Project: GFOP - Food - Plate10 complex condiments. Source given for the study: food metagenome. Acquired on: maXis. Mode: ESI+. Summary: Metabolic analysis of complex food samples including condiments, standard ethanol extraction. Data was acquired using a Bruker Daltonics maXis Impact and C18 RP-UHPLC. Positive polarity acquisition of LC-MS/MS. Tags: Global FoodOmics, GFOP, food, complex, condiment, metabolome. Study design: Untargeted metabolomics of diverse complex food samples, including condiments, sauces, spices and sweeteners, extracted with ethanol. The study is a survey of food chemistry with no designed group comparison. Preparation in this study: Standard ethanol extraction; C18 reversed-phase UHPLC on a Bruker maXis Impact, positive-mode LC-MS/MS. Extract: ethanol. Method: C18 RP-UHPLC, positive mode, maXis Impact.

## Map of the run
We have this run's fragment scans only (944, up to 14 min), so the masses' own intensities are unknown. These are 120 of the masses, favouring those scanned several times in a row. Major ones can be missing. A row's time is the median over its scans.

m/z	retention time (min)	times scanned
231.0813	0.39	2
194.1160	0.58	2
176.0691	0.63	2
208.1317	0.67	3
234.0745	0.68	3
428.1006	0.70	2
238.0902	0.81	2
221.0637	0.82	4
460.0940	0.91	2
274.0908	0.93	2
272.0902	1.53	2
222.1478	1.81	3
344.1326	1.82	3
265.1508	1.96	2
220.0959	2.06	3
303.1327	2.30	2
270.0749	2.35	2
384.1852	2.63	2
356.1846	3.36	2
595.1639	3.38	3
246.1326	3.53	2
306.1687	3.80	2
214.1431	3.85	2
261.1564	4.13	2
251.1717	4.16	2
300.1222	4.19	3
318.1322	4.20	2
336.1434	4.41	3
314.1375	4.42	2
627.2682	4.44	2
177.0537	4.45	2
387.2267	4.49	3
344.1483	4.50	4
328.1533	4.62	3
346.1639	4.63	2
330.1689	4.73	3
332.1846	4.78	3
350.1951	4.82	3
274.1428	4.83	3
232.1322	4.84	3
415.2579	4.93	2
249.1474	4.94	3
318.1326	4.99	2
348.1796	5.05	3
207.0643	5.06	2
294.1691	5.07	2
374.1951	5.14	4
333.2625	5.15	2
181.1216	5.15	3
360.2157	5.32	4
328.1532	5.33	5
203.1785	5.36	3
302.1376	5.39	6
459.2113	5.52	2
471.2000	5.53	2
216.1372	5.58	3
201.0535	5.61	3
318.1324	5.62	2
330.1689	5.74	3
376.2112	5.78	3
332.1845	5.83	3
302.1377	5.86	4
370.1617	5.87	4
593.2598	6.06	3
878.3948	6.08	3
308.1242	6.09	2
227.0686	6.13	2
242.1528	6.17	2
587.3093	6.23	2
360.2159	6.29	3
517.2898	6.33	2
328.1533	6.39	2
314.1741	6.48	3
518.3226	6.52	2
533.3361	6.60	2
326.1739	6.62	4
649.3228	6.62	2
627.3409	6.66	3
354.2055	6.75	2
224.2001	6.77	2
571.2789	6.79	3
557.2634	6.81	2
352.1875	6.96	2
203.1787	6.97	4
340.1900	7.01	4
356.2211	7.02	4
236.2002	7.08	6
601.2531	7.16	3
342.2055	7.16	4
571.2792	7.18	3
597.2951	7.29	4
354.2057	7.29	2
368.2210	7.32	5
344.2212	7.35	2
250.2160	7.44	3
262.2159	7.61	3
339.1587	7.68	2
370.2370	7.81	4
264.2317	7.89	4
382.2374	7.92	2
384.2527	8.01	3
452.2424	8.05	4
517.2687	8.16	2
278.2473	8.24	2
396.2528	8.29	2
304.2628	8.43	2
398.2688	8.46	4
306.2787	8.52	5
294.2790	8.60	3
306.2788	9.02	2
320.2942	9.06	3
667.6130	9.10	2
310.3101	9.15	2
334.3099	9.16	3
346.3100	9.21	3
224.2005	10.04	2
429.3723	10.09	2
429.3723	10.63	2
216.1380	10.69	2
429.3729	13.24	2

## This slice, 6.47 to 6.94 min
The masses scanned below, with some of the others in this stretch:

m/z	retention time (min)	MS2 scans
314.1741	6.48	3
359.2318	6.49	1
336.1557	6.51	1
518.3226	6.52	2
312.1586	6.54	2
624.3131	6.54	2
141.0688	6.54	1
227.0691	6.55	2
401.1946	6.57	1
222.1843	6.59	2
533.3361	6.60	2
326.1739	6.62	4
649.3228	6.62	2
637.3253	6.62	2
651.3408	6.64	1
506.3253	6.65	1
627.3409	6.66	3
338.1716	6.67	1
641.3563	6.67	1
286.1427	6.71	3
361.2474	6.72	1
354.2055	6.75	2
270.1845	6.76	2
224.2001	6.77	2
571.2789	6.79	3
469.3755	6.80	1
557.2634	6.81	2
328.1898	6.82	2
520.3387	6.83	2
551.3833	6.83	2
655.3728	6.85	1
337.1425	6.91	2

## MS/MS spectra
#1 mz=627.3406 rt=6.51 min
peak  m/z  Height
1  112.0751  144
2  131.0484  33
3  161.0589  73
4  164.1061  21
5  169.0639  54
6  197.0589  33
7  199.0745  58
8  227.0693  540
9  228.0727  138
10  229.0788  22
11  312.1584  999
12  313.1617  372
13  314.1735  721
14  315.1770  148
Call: Composition C38H47N2O6+; not identified further. Class: Benzodioxoles.
Annotated peaks: 112.0751: C6H10NO+; 161.0589: C10H9O2+; 169.0639: C12H9O+; 199.0745: C13H11O2+; 227.0693: C14H11O3+; 312.1584: C19H22NO3+; 314.1735: C19H24NO3+

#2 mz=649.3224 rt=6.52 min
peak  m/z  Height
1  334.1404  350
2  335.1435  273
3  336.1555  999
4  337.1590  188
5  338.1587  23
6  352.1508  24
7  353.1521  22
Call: Best ion formula, uncertain: C38H46N2NaO6+.
Annotated peaks: 335.1435: C16H24NaO6+; 336.1555: C19H23NNaO3+

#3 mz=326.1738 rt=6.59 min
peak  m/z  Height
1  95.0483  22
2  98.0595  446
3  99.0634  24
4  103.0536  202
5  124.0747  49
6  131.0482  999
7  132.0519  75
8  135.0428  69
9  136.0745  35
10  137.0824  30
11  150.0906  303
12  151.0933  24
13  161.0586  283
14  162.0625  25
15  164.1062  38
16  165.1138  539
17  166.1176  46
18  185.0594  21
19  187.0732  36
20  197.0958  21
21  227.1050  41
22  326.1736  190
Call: Composition C20H24NO3+; not identified further. Class: Benzodioxoles.
Annotated peaks: 98.0595: C5H8NO+; 103.0536: C8H7+; 124.0747: C7H10NO+; 131.0482: C9H7O+; 150.0906: C9H12NO+; 161.0586: C10H9O2+; 165.1138: C10H15NO+•; 227.1050: C15H15O2+ (C5H9NO lost); 326.1736: C20H24NO3+ precursor

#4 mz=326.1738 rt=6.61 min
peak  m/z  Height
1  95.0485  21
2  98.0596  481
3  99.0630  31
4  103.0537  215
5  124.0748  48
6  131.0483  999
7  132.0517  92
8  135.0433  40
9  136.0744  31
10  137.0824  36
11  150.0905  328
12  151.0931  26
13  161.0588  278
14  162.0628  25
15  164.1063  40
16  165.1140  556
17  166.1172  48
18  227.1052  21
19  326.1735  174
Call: Composition C20H24NO3+; not identified further. Class: Benzodioxoles.
Annotated peaks: 98.0596: C5H8NO+; 103.0537: C8H7+; 124.0748: C7H10NO+; 131.0483: C9H7O+; 150.0905: C9H12NO+; 161.0588: C10H9O2+; 165.1140: C10H15NO+•; 326.1735: C20H24NO3+ precursor

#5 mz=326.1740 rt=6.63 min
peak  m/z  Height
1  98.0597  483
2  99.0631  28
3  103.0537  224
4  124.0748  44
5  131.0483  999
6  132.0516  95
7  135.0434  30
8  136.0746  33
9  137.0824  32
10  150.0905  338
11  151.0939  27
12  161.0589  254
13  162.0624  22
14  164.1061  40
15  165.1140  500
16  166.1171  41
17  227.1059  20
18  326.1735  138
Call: Composition C20H24NO3+; not identified further. Class: Benzodioxoles.
Annotated peaks: 98.0597: C5H8NO+; 103.0537: C8H7+; 124.0748: C7H10NO+; 131.0483: C9H7O+; 150.0905: C9H12NO+; 161.0589: C10H9O2+; 164.1061: C10H14NO+; 165.1140: C10H15NO+•; 326.1735: C20H24NO3+ precursor

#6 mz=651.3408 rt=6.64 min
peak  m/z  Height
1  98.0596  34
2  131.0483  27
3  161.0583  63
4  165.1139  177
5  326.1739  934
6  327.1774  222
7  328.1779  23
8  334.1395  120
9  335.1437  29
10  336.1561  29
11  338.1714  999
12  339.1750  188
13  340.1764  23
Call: Tentatively O=C(C=CC=CCCC=Cc1ccc2c(c1)OCO2)N1CCCC1 (C20H23NO3, [2M+H]+). Class: Benzodioxoles. Another ion of the same compound would help confirm this.
Annotated peaks: 161.0583: C10H9O2+; 165.1139: C10H15NO+•; 326.1739: C20H24NO3+; 334.1395: C18H22O6+•; 338.1714: C18H26O6+•

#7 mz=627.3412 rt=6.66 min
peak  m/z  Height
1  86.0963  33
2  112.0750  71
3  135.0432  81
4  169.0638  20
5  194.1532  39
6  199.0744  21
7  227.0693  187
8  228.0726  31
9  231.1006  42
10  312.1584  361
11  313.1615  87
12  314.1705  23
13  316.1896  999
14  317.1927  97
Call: Best ion formula, uncertain: C38H47N2O6+. This scan alone may not settle the call.
Annotated peaks: 112.0750: C6H10NO+; 227.0693: C14H11O3+; 231.1006: C14H15O3+; 312.1584: C19H22NO3+; 316.1896: C19H26NO3+

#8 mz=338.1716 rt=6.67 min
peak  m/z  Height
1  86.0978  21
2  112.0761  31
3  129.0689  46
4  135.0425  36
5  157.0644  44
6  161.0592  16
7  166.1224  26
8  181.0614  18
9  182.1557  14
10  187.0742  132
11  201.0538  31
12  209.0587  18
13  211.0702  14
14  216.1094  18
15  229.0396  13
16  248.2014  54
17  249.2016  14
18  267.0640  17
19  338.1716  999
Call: Best ion formula, uncertain: C19H25NNaO3+. This scan alone may not settle the call.
Annotated peaks: 112.0761: C6H10NO+; 129.0689: C10H9+; 157.0644: C11H9O+; 161.0592: C10H9O2+; 166.1224: C10H16NO+; 181.0614: C11H10NaO+; 187.0742: C12H11O2+; 201.0538: C12H9O3+; 338.1716: C19H25NNaO3+ precursor

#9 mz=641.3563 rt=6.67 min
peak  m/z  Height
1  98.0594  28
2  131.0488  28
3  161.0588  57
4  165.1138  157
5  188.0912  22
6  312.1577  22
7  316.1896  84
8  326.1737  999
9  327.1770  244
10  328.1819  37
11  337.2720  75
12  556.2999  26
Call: Formula candidates: C31H53N4O8S+, score 0.10.

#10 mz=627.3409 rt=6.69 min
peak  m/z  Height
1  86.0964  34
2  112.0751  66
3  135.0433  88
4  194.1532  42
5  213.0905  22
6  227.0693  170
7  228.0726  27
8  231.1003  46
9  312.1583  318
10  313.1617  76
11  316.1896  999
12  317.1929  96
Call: Composition C38H47N2O6+; not identified further. This scan alone may not settle the call.
Annotated peaks: 112.0751: C6H10NO+; 194.1532: C12H20NO+; 227.0693: C14H11O3+; 231.1003: C14H15O3+; 312.1583: C19H22NO3+; 316.1896: C19H26NO3+

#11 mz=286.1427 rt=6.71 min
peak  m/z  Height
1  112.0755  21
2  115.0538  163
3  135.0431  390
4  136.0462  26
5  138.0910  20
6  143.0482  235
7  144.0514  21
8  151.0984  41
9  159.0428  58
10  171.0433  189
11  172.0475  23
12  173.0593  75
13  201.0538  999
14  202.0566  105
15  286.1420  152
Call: [M+H]+ of Piperine (C17H19NO3); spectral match. O=C(C=CC=Cc1ccc2c(c1)OCO2)N1CCCCC1. (Alkaloids and derivatives).
Annotated peaks: 112.0755: C6H10NO+ from *C(=O)N1CCCCC1; 115.0538: C9H7+; 143.0482: C10H7O+; 159.0428: C10H7O2+; 171.0433: C11H7O2+; 173.0593: C11H9O2+ from *C=CC=Cc1ccc2c(c1)OCO2; 201.0538: C12H9O3+ from *C(=O)C=CC=Cc1ccc2c(c1)OCO2; 286.1420: C17H20NO3+ precursor

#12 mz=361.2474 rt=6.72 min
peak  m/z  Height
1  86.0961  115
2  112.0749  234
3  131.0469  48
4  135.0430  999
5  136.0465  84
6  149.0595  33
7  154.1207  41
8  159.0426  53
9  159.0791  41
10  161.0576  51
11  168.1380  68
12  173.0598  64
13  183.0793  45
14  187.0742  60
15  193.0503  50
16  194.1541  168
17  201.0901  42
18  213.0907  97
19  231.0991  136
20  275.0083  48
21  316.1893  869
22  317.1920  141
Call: Likely formula C21H32N2O3 ([M+H]+, ion C21H33N2O3+). Class: Benzodioxoles.
Annotated peaks: 86.0961: C5H12N+; 112.0749: C6H10NO+; 159.0426: C10H7O2+; 159.0791: C11H11O+; 168.1380: C10H18NO+; 173.0598: C11H9O2+; 183.0793: C13H11O+; 187.0742: C12H11O2+; 201.0901: C13H13O2+; 316.1893: C19H26NO3+ (C2H7N lost)

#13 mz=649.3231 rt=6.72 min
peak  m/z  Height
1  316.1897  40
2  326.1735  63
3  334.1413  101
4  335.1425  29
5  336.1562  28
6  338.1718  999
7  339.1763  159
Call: No annotation.

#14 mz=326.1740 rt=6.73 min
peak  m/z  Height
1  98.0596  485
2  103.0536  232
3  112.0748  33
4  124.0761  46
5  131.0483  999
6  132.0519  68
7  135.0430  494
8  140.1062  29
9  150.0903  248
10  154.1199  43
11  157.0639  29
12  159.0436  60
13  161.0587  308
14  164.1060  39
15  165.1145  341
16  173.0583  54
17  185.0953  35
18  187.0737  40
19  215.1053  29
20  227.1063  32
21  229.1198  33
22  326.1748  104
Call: Comes out with scan 6, and together they fit one molecule, C20H23NO3, as [2M+H]+ there and [M+H]+ here. Tentatively O=C(C=CC=CCCC=Cc1ccc2c(c1)OCO2)N1CCCC1 (C20H23NO3, [M+H]+). Class: Benzodioxoles.
Structure candidates for C20H23NO3 [M+H]+, most likely first: 66% O=C(C=CC=CCCC=Cc1ccc2c(c1)OCO2)N1CCCC1; 34% something else
Annotated peaks: 98.0596: C5H8NO+; 103.0536: C8H7+; 131.0483: C9H7O+; 150.0903: C9H12NO+; 159.0436: C10H7O2+; 161.0587: C10H9O2+; 165.1145: C10H15NO+•; 173.0583: C11H9O2+; 326.1748: C20H24NO3+ precursor

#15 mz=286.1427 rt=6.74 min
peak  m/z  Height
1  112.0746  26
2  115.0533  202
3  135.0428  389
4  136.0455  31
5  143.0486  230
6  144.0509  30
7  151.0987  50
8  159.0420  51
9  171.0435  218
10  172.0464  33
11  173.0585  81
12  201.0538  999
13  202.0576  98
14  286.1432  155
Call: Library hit: Piperine; C17H19NO3; [M+H]+; c12cc(C=CC=CC(=O)N3CCCCC3)ccc1OCO2. Class: Alkaloids and derivatives.
Annotated peaks: 112.0746: C6H10NO+ from *C(=O)N1CCCCC1; 115.0533: C9H7+; 143.0486: C10H7O+; 171.0435: C11H7O2+; 173.0585: C11H9O2+ from *C=CC=Cc1ccc2c(c1)OCO2; 201.0538: C12H9O3+ from *C(=O)C=CC=Cc1ccc2c(c1)OCO2; 286.1432: C17H20NO3+ precursor

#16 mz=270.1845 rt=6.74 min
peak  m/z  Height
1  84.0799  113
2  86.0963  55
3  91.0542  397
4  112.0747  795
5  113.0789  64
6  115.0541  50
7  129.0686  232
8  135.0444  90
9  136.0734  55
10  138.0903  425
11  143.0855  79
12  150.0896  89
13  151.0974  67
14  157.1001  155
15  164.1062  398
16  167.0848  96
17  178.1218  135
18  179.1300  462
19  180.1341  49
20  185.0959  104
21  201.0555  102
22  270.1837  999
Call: Likely formula C18H23NO ([M+H]+, ion C18H24NO+).
Structure candidates for C18H23NO [M+H]+, most likely first: 15% O=C(C=CC=CCCc1ccccc1)N1CCCCC1 (in silico); 85% something else
Annotated peaks: 84.0799: C5H10N+; 86.0963: C5H12N+; 91.0542: C7H7+; 112.0747: C6H10NO+; 115.0541: C9H7+; 129.0686: C10H9+; 138.0903: C8H12NO+; 143.0855: C11H11+; 157.1001: C12H13+; 164.1062: C10H14NO+; 167.0848: C13H11+; 178.1218: C11H16NO+ (C7H8 lost); 179.1300: C11H17NO+•; 185.0959: C13H13O+ (C5H11N lost); 270.1837: C18H24NO+ precursor

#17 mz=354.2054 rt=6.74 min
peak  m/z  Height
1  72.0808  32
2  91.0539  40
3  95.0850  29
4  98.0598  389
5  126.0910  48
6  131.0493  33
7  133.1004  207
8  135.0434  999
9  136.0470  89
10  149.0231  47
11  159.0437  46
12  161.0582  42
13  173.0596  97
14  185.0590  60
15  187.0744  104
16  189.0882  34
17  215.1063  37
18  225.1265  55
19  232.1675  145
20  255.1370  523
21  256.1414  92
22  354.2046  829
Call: Composition C22H28NO3+; not identified further. Class: Benzodioxoles.
Annotated peaks: 91.0539: C7H7+; 98.0598: C5H8NO+; 126.0910: C7H12NO+; 133.1004: C10H13+; 149.0231: C8H5O3+; 159.0437: C10H7O2+; 161.0582: C10H9O2+; 173.0596: C11H9O2+; 185.0590: C12H9O2+; 187.0744: C12H11O2+; 225.1265: C16H17O+; 232.1675: C15H22NO+; 255.1370: C17H19O2+ (C5H9NO lost); 354.2046: C22H28NO3+ precursor

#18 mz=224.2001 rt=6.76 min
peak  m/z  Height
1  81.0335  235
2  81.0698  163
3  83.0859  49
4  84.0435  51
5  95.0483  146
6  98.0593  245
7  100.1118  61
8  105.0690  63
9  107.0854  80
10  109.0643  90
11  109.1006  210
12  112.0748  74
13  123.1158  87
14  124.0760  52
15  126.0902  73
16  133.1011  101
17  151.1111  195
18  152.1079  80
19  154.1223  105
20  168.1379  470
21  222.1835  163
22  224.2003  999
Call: Composition C14H26NO+; not identified further. Class: Fatty Acyls.
Annotated peaks: 81.0335: C5H5O+; 81.0698: C6H9+; 83.0859: C6H11+; 84.0435: C4H6NO+; 95.0483: C6H7O+; 98.0593: C5H8NO+; 100.1118: C6H14N+; 105.0690: C8H9+; 107.0854: C8H11+; 109.0643: C7H9O+; 109.1006: C8H13+; 112.0748: C6H10NO+; 123.1158: C9H15+; 124.0760: C7H10NO+; 126.0902: C7H12NO+ (C7H14 lost); 151.1111: C10H15O+ (C4H11N lost); 154.1223: C9H16NO+ (C5H10 lost); 168.1379: C10H18NO+ (C4H8 lost); 224.2003: C14H26NO+ precursor

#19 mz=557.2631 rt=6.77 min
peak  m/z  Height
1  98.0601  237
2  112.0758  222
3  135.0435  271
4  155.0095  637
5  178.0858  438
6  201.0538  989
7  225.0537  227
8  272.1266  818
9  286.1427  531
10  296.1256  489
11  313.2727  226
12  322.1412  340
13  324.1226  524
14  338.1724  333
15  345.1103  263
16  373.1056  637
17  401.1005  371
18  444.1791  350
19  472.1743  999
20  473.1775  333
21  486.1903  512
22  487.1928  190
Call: Likely formula C33H36N2O6 ([M+H]+, ion C33H37N2O6+). Class: Benzodioxoles.
Annotated peaks: 98.0601: C5H8NO+; 112.0758: C6H10NO+; 178.0858: C10H12NO2+; 201.0538: C12H9O3+; 225.0537: C14H9O3+; 272.1266: C16H18NO3+; 286.1427: C17H20NO3+; 296.1256: C18H18NO3+; 322.1412: C20H20NO3+; 324.1226: C19H18NO4+; 338.1724: C21H24NO3+; 345.1103: C22H17O4+; 373.1056: C23H17O5+; 401.1005: C24H17O6+; 444.1791: C27H26NO5+; 472.1743: C28H26NO6+ (C5H11N lost); 486.1903: C29H28NO6+ (C4H9N lost)

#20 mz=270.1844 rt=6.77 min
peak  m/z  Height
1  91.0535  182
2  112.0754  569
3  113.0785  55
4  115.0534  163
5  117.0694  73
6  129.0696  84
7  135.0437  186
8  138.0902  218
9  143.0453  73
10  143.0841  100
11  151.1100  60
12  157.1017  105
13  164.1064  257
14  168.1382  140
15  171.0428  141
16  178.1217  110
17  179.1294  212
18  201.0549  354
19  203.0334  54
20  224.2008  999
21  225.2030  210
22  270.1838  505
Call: Best ion formula, uncertain: C18H24NO+.

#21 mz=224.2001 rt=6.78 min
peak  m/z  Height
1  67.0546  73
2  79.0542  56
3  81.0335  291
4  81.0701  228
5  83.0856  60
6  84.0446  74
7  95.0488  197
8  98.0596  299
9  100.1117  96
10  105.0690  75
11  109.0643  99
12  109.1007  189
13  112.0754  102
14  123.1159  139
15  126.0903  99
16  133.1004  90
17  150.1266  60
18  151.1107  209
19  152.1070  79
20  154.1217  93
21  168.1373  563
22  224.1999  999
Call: Composition C14H26NO+; not identified further. Class: Fatty Acyls.
Annotated peaks: 67.0546: C5H7+; 79.0542: C6H7+; 81.0335: C5H5O+; 81.0701: C6H9+; 83.0856: C6H11+; 84.0446: C4H6NO+; 95.0488: C6H7O+; 98.0596: C5H8NO+; 100.1117: C6H14N+; 105.0690: C8H9+; 109.0643: C7H9O+; 109.1007: C8H13+; 112.0754: C6H10NO+; 123.1159: C9H15+; 126.0903: C7H12NO+ (C7H14 lost); 150.1266: C10H16N+ (C4H10O lost); 151.1107: C10H15O+ (C4H11N lost); 152.1070: C9H14NO+ (C5H12 lost); 154.1217: C9H16NO+ (C5H10 lost); 168.1373: C10H18NO+ (C4H8 lost); 224.1999: C14H26NO+ precursor

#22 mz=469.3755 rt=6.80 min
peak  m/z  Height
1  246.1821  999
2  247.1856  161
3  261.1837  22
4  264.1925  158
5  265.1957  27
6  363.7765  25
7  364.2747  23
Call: Best ion formula, uncertain: C28H50N2NaO2+.
Annotated peaks: 246.1821: C14H25NNaO+; 264.1925: C14H27NNaO2+

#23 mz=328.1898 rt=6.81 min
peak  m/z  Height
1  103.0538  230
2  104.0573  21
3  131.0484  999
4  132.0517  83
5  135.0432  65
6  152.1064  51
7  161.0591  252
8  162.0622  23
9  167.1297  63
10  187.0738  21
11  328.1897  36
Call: Composition C20H26NO3+; not identified further. Class: Benzodioxoles.
Annotated peaks: 103.0538: C8H7+; 131.0484: C9H7O+; 152.1064: C9H14NO+; 161.0591: C10H9O2+; 328.1897: C20H26NO3+ precursor

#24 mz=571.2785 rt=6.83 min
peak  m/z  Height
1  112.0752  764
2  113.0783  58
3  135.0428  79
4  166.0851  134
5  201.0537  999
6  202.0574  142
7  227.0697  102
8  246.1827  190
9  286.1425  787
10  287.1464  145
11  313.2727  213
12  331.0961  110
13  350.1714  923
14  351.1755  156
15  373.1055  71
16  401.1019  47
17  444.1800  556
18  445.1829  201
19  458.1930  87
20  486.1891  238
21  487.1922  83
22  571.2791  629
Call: Composition C34H39N2O6+; not identified further. Class: Benzodioxoles.
Annotated peaks: 112.0752: C6H10NO+; 166.0851: C9H12NO2+; 201.0537: C12H9O3+; 227.0697: C14H11O3+; 286.1425: C17H20NO3+; 331.0961: C21H15O4+; 350.1714: C19H26O6+•; 373.1055: C23H17O5+; 401.1019: C24H17O6+; 444.1800: C27H26NO5+; 458.1930: C28H28NO5+; 486.1891: C29H28NO6+ (C5H11N lost); 571.2791: C34H39N2O6+ precursor

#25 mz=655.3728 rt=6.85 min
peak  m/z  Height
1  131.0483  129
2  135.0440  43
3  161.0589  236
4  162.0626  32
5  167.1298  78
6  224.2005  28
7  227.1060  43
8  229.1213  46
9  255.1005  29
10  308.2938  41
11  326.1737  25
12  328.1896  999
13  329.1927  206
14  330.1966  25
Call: Composition C40H51N2O6+; not identified further. Class: Benzodioxoles.
Annotated peaks: 131.0483: C9H7O+; 161.0589: C10H9O2+; 227.1060: C15H15O2+; 229.1213: C15H17O2+; 308.2938: C20H38NO+; 328.1896: C20H26NO3+

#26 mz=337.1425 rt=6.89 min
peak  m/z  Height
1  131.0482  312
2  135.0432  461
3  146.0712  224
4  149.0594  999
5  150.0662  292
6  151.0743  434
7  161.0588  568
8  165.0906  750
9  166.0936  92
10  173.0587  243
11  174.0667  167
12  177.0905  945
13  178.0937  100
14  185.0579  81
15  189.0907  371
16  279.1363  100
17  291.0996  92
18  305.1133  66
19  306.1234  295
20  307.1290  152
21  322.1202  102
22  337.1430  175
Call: Composition C21H21O4+; not identified further.
Annotated peaks: 131.0482: C9H7O+; 146.0712: C10H10O+•; 149.0594: C9H9O2+; 150.0662: C9H10O2+•; 151.0743: C9H11O2+; 161.0588: C10H9O2+; 165.0906: C10H13O2+; 173.0587: C11H9O2+; 174.0667: C11H10O2+•; 177.0905: C11H13O2+; 185.0579: C12H9O2+; 189.0907: C12H13O2+; 279.1363: C19H19O2+ (C2H2O2 lost); 291.0996: C19H15O3+ (C2H6O lost); 306.1234: C20H18O3+•; 322.1202: C20H18O4+•; 337.1430: C21H21O4+ precursor

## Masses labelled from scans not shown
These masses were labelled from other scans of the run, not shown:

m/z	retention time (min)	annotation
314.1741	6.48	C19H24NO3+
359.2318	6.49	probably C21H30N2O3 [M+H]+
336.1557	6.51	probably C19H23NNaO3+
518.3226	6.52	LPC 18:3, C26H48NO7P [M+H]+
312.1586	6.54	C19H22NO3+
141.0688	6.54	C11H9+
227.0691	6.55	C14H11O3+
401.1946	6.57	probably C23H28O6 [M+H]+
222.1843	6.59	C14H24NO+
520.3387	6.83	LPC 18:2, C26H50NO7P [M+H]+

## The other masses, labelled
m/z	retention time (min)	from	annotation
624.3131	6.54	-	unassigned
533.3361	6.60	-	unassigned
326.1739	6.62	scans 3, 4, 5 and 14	tentatively O=C(C=CC=CCCC=Cc1ccc2c(c1)OCO2)N1CCCC1, C20H23NO3 [M+H]+
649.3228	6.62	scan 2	tentatively C38H46N2NaO6+
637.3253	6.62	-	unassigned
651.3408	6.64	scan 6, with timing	probably [2M+H]+ of the molecule that gives 326.1739 (tentatively O=C(C=CC=CCCC=Cc1ccc2c(c1)OCO2)N1CCCC1)
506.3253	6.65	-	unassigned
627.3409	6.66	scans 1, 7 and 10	C38H47N2O6+
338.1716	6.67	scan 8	tentatively C19H25NNaO3+
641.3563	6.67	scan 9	unassigned
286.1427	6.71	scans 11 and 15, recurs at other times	putatively Piperine, C17H19NO3 [M+H]+ (perhaps background, or a peak's tail)
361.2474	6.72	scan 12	probably C21H32N2O3 [M+H]+
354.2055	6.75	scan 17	C22H28NO3+
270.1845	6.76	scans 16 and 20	probably C18H23NO [M+H]+
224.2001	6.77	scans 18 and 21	C14H26NO+
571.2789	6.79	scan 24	C34H39N2O6+
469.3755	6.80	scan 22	tentatively C28H50N2NaO2+
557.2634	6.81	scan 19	probably C33H36N2O6 [M+H]+
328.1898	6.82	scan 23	C20H26NO3+
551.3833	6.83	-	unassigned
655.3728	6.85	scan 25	C40H51N2O6+
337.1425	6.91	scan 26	C21H21O4+

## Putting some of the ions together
- At 6.62 min, 2 masses probably come from one molecule, tentatively O=C(C=CC=CCCC=Cc1ccc2c(c1)OCO2)N1CCCC1 (C20H23NO3): 326.1739 [M+H]+ and 651.3408 [2M+H]+.